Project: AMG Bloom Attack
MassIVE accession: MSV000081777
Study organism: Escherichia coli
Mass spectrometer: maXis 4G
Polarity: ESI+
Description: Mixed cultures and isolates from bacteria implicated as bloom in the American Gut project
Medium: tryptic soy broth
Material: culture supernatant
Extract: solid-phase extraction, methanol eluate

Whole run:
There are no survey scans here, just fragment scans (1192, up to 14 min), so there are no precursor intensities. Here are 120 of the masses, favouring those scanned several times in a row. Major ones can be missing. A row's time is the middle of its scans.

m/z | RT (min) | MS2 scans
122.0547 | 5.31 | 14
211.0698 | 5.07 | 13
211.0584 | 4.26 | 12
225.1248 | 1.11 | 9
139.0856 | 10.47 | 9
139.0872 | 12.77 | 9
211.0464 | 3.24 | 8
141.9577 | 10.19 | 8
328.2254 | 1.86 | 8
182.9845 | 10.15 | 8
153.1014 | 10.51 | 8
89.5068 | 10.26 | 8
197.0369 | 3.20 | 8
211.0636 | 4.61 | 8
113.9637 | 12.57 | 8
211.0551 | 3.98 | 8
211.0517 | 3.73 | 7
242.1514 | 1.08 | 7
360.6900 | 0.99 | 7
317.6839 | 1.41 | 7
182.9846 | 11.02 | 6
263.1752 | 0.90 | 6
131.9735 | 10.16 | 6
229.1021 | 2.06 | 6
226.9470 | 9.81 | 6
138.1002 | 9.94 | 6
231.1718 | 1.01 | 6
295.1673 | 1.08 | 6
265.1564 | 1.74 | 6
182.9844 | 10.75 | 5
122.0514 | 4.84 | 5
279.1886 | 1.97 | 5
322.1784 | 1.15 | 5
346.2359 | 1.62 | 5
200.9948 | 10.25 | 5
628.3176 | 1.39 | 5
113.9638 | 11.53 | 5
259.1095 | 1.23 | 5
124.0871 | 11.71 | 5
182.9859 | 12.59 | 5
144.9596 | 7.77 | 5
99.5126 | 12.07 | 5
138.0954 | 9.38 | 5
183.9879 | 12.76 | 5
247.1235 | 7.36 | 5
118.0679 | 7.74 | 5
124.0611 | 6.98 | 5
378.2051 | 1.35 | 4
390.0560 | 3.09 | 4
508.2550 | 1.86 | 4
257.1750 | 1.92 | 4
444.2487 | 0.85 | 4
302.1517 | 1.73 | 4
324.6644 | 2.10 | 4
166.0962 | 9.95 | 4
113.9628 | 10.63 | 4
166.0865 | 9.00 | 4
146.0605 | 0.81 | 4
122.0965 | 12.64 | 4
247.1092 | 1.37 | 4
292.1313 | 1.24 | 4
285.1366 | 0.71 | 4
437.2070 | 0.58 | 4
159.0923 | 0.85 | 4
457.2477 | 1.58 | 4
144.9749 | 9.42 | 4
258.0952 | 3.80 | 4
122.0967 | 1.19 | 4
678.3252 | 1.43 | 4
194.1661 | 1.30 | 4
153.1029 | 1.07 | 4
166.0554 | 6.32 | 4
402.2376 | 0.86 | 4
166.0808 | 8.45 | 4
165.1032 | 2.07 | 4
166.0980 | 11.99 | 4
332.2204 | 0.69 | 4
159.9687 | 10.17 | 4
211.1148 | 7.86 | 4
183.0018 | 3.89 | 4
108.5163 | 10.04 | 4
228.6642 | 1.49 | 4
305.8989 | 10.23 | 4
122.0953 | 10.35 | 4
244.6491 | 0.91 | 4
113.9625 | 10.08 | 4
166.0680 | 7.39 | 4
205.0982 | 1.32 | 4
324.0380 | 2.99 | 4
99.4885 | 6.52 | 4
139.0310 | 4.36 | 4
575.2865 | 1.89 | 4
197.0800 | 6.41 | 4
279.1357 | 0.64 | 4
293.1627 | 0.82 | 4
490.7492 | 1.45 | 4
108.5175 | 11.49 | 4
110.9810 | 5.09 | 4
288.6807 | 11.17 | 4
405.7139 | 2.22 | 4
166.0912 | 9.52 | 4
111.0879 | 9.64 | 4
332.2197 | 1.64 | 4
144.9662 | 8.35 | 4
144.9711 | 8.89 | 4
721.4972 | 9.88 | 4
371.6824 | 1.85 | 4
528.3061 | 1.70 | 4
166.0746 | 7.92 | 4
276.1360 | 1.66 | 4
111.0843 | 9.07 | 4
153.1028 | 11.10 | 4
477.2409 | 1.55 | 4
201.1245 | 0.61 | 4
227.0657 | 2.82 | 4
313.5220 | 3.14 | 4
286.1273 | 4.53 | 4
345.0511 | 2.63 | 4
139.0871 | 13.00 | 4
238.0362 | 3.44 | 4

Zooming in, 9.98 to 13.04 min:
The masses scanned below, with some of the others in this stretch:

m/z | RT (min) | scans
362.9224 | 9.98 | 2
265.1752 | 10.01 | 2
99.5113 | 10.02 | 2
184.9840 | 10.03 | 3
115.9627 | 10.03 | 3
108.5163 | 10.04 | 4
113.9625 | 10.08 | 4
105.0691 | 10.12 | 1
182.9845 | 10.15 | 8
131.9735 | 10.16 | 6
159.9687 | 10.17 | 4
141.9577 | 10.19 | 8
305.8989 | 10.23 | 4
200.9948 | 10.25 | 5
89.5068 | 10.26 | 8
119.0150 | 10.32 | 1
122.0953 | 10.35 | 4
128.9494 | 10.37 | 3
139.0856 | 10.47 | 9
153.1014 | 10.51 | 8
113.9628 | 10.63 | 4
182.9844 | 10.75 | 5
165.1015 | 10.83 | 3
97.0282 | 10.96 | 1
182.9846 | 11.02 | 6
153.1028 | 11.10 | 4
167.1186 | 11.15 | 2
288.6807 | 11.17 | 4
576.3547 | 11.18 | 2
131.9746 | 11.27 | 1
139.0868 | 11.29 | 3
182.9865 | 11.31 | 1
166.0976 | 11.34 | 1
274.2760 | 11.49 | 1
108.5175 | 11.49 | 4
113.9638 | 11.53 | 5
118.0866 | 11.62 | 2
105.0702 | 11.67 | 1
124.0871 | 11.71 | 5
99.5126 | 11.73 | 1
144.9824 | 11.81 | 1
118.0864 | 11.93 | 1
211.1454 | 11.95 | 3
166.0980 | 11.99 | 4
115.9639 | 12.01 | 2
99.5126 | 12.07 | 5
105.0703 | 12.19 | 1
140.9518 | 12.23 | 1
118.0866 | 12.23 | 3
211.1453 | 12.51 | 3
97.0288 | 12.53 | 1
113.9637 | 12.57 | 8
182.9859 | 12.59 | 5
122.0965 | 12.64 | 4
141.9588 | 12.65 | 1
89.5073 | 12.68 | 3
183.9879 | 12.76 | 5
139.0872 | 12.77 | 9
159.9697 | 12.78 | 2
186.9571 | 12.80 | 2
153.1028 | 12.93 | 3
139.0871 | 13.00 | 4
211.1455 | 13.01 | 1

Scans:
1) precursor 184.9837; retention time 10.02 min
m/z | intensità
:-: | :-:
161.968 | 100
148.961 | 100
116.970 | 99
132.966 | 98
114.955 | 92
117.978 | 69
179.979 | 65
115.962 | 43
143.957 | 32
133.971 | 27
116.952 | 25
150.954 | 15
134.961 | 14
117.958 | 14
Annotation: Likely inorganic or metal-containing ion. Confidence 0.80.

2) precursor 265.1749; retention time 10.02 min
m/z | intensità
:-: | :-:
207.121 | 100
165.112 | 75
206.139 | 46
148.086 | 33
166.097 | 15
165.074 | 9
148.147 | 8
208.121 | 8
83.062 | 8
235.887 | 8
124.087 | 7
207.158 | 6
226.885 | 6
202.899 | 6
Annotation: Small ions: 83.062 C4H7N2+. Formula candidates: C11H25N2O5+, score 0.21.

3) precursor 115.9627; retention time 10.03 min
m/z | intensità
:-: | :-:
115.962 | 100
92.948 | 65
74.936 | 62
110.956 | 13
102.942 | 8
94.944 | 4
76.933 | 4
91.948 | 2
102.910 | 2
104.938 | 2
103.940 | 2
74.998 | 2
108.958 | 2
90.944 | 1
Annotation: Likely inorganic or metal-containing ion. This scan alone may not settle the call. Confidence 0.78.

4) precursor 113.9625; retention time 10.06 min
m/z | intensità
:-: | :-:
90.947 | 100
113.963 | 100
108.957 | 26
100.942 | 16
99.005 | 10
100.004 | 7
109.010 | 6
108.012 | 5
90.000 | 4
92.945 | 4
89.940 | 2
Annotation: Likely inorganic or metal-containing ion. This scan alone may not settle the call. Confidence 0.77.

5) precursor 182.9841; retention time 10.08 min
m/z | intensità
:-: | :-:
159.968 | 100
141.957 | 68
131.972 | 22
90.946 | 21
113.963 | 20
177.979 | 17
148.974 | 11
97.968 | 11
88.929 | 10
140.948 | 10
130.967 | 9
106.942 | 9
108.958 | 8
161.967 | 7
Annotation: Likely inorganic or metal-containing ion. Confidence 0.80.

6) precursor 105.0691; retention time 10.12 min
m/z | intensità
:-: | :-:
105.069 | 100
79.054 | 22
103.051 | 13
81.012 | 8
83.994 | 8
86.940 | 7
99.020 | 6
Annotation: Composition C8H9+; not identified further. This scan alone may not settle the call.

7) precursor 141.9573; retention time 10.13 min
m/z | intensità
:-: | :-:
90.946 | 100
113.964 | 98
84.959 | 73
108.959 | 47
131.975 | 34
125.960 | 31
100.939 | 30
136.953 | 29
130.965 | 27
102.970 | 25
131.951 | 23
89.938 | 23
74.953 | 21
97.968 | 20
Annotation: Likely inorganic or metal-containing ion. Confidence 0.80.

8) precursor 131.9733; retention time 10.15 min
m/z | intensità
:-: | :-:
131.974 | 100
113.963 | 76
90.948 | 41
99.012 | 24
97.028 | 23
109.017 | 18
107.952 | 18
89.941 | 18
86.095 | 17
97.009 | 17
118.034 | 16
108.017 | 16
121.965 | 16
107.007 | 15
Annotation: Likely inorganic or metal-containing ion. This scan alone may not settle the call. Confidence 0.78.

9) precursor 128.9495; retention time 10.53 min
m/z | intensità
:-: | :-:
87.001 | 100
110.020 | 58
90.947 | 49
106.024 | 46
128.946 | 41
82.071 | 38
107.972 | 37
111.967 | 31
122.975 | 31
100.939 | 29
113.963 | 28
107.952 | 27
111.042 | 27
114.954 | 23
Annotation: Ion formula probably C2H3Cl2O2+. This scan alone may not settle the call. Some main peaks are unassigned, so the spectrum may be mixed.

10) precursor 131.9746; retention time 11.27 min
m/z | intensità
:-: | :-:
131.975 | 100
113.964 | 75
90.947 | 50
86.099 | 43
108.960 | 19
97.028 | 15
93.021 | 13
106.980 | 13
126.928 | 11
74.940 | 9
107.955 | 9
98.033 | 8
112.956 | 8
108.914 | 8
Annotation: Likely inorganic or metal-containing ion. Confidence 0.80.

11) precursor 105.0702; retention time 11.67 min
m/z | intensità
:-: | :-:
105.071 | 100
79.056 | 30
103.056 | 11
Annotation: Composition C8H9+; not identified further. This scan alone may not settle the call.

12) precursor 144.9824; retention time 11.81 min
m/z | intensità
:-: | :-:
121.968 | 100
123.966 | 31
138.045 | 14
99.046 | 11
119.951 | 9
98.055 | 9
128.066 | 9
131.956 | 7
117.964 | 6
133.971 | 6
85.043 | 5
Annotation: Ion formula probably C5H2N2NaS+. This scan alone may not settle the call. Some main peaks are unassigned, so the spectrum may be mixed.

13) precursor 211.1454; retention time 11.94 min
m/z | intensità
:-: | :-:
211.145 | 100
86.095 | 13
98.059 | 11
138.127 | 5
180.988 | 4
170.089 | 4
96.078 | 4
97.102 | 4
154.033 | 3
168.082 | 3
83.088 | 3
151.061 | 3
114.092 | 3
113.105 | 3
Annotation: Ion C11H19N2O2+, likely [M+H]+ of C11H18N2O2; structure open. Confidence 0.72.
Peak assignments:
86.095 C5H12N+
97.102 C7H13+
98.059 C5H8NO+
114.092 C6H12NO+ (C5H7NO lost)
138.127 C9H16N+ (C2H3NO2 lost)
211.145 precursor
Chance of each structure for C11H18N2O2 [M+H]+:
0.09 CCCCC1NC(=O)C2CCCN2C1=O
0.09 Cyclo(proline-leucine), CC(C)CC1NC(=O)C2CCCN2C1=O
0.82 not listed

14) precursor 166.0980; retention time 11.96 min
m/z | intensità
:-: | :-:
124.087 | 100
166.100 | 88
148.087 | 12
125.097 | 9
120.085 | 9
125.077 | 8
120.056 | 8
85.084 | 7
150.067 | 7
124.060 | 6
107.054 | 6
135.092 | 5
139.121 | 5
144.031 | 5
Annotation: Mass differences fit H2O to 148.087, C2H2O to 124.087. Formula candidates: C8H12N3O+, score 0.74. Top candidate: [M+H]+ of C8H11N3O. Assuming C8H12N3O+: peaks explained: 150.067 C7H8N3O+, 148.087 C8H10N3+, 124.087 C6H10N3+, 120.056 C6H6N3+.

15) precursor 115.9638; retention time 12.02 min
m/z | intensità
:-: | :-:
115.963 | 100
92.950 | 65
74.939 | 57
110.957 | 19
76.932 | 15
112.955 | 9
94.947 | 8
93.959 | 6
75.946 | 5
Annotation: Likely inorganic or metal-containing ion. Confidence 0.80.

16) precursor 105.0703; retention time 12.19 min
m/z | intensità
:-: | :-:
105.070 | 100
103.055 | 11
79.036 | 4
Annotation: Composition C8H9+; not identified further.

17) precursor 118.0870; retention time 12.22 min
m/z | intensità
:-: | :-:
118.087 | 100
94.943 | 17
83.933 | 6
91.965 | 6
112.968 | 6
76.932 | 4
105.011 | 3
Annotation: Composition C5H12NO2+; not identified further. This scan alone may not settle the call.

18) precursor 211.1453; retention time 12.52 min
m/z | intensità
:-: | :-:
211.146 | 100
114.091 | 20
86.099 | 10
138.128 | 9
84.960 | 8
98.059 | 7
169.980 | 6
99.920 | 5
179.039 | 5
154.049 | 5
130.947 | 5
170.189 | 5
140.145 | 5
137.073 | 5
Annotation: [M+H]+ of C11H18N2O2; a weak lead is Cyclo(proline-leucine), CC(C)CC1NC(=O)C2CCCN2C1=O or something close to it.

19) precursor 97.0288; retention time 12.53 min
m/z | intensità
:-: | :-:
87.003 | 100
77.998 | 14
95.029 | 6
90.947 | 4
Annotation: Ion formula probably C5H5O2+. This scan alone may not settle the call.

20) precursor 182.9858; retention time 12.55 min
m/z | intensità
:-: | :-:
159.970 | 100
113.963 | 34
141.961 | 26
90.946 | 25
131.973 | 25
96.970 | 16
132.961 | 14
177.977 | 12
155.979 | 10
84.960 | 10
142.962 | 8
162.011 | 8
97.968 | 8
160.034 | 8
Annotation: Likely inorganic or metal-containing ion. This scan alone may not settle the call. Confidence 0.78.

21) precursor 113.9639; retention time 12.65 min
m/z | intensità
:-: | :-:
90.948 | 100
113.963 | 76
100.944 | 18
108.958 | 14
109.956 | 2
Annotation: Likely iron adduct ion: FeC2H4NO+. Confidence 0.96.

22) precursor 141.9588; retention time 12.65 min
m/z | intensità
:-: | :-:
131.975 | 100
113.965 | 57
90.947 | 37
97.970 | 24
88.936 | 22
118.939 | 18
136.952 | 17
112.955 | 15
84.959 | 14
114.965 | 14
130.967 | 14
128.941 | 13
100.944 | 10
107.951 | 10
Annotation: Likely inorganic or metal-containing ion. Confidence 0.80.

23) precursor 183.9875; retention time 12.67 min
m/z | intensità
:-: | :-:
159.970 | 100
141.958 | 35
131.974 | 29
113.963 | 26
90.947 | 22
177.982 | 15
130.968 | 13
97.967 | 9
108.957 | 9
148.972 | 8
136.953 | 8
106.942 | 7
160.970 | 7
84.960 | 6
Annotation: Likely inorganic or metal-containing ion. Confidence 0.80.

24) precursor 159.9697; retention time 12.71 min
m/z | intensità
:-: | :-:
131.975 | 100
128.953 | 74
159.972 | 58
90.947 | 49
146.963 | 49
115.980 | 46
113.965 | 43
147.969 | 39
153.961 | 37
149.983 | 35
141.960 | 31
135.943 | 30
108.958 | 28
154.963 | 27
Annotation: Likely inorganic or metal-containing ion. Confidence 0.80.

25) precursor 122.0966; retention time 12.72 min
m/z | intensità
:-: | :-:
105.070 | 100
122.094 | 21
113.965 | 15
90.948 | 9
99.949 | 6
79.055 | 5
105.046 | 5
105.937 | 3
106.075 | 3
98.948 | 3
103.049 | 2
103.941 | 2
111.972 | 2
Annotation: Composition C8H12N+; not identified further. Confidence 0.96. Likely class: Benzene and substituted derivatives. This scan alone may not settle the call.
Peak assignments:
79.055 C6H7+ (C2H5N lost)
105.070 C8H9+ (NH3 lost)

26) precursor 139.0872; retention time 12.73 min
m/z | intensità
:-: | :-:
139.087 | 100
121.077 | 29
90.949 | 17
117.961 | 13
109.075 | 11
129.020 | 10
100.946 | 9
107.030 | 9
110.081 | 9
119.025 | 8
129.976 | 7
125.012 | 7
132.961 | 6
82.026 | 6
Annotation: Composition C7H11N2O+; not identified further. This scan alone may not settle the call.

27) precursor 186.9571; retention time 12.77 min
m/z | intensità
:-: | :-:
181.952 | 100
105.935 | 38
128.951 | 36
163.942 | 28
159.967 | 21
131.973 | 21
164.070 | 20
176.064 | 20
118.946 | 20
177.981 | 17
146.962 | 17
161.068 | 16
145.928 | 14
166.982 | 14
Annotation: Likely inorganic or metal-containing ion. This scan alone may not settle the call. Confidence 0.78.

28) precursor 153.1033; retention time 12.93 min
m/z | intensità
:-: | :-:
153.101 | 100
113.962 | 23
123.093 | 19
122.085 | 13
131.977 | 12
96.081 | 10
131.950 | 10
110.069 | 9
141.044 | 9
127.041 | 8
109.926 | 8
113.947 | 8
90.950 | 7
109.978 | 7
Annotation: Ion formula probably C8H13N2O+. This scan alone may not settle the call.

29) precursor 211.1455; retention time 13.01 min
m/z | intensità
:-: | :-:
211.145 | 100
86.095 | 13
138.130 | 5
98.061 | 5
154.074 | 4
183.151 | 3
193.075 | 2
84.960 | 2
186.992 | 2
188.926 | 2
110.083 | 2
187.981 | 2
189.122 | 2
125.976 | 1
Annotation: [M+H]+ of C11H18N2O2; a weak lead is Cyclo(proline-leucine), CC(C)CC1NC(=O)C2CCCN2C1=O or something close to it. Confidence 0.57. Likely class: Carboxylic acids and derivatives.
Peak assignments:
86.095 C5H12N+
98.061 C5H8NO+
211.145 precursor

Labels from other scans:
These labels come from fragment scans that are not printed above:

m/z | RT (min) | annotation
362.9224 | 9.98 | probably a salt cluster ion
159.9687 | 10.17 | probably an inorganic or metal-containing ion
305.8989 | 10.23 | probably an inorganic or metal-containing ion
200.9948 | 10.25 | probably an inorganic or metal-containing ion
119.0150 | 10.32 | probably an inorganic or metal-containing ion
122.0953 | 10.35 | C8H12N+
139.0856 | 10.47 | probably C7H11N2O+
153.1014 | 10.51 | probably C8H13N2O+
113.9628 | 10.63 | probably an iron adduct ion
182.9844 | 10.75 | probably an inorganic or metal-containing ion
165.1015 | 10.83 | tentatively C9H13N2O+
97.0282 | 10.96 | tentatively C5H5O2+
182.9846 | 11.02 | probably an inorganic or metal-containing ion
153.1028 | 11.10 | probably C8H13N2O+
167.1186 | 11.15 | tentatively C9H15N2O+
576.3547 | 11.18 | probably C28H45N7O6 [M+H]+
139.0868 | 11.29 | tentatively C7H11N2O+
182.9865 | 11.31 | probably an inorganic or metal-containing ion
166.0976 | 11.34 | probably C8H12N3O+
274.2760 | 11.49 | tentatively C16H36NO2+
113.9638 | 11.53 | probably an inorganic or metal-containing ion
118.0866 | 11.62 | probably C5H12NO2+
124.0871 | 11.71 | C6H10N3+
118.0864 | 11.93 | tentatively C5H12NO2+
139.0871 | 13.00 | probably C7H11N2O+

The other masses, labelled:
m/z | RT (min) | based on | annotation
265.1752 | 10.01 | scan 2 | unlabelled
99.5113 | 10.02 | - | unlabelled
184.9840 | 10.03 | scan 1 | probably an inorganic or metal-containing ion
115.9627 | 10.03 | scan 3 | probably an inorganic or metal-containing ion
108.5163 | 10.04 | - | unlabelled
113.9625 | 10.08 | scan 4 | probably an inorganic or metal-containing ion
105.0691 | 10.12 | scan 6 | probably C8H9+
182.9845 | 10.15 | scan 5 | probably an inorganic or metal-containing ion
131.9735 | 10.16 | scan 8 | probably an inorganic or metal-containing ion
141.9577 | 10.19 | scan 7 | probably an inorganic or metal-containing ion
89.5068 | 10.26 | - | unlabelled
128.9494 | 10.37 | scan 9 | tentatively C2H3Cl2O2+ (the spectrum may be mixed)
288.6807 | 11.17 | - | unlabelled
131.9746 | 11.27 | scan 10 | probably an inorganic or metal-containing ion
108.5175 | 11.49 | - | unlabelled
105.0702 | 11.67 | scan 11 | probably C8H9+
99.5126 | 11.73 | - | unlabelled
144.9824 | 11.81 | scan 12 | tentatively C5H2N2NaS+ (the spectrum may be mixed)
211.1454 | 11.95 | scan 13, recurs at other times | probably C11H18N2O2 [M+H]+ (perhaps background, or a peak's tail)
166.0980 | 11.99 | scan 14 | unlabelled
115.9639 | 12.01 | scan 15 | probably an inorganic or metal-containing ion
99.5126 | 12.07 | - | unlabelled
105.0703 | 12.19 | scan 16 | probably C8H9+
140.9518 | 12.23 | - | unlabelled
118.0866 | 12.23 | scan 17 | probably C5H12NO2+
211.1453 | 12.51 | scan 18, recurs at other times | tentatively Cyclo(proline-leucine) or an isomer, C11H18N2O2 [M+H]+ (perhaps background, or a peak's tail)
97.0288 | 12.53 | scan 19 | tentatively C5H5O2+
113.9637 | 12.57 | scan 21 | probably an iron adduct ion
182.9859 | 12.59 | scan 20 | probably an inorganic or metal-containing ion
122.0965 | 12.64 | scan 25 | probably C8H12N+
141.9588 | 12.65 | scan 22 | probably an inorganic or metal-containing ion
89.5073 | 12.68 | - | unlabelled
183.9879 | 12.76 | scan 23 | probably an inorganic or metal-containing ion
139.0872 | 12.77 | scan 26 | probably C7H11N2O+
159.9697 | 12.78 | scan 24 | probably an inorganic or metal-containing ion
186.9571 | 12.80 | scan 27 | probably an inorganic or metal-containing ion
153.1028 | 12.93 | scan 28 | tentatively C8H13N2O+
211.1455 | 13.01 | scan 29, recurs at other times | tentatively Cyclo(proline-leucine) or an isomer, C11H18N2O2 [M+H]+ (perhaps background, or a peak's tail)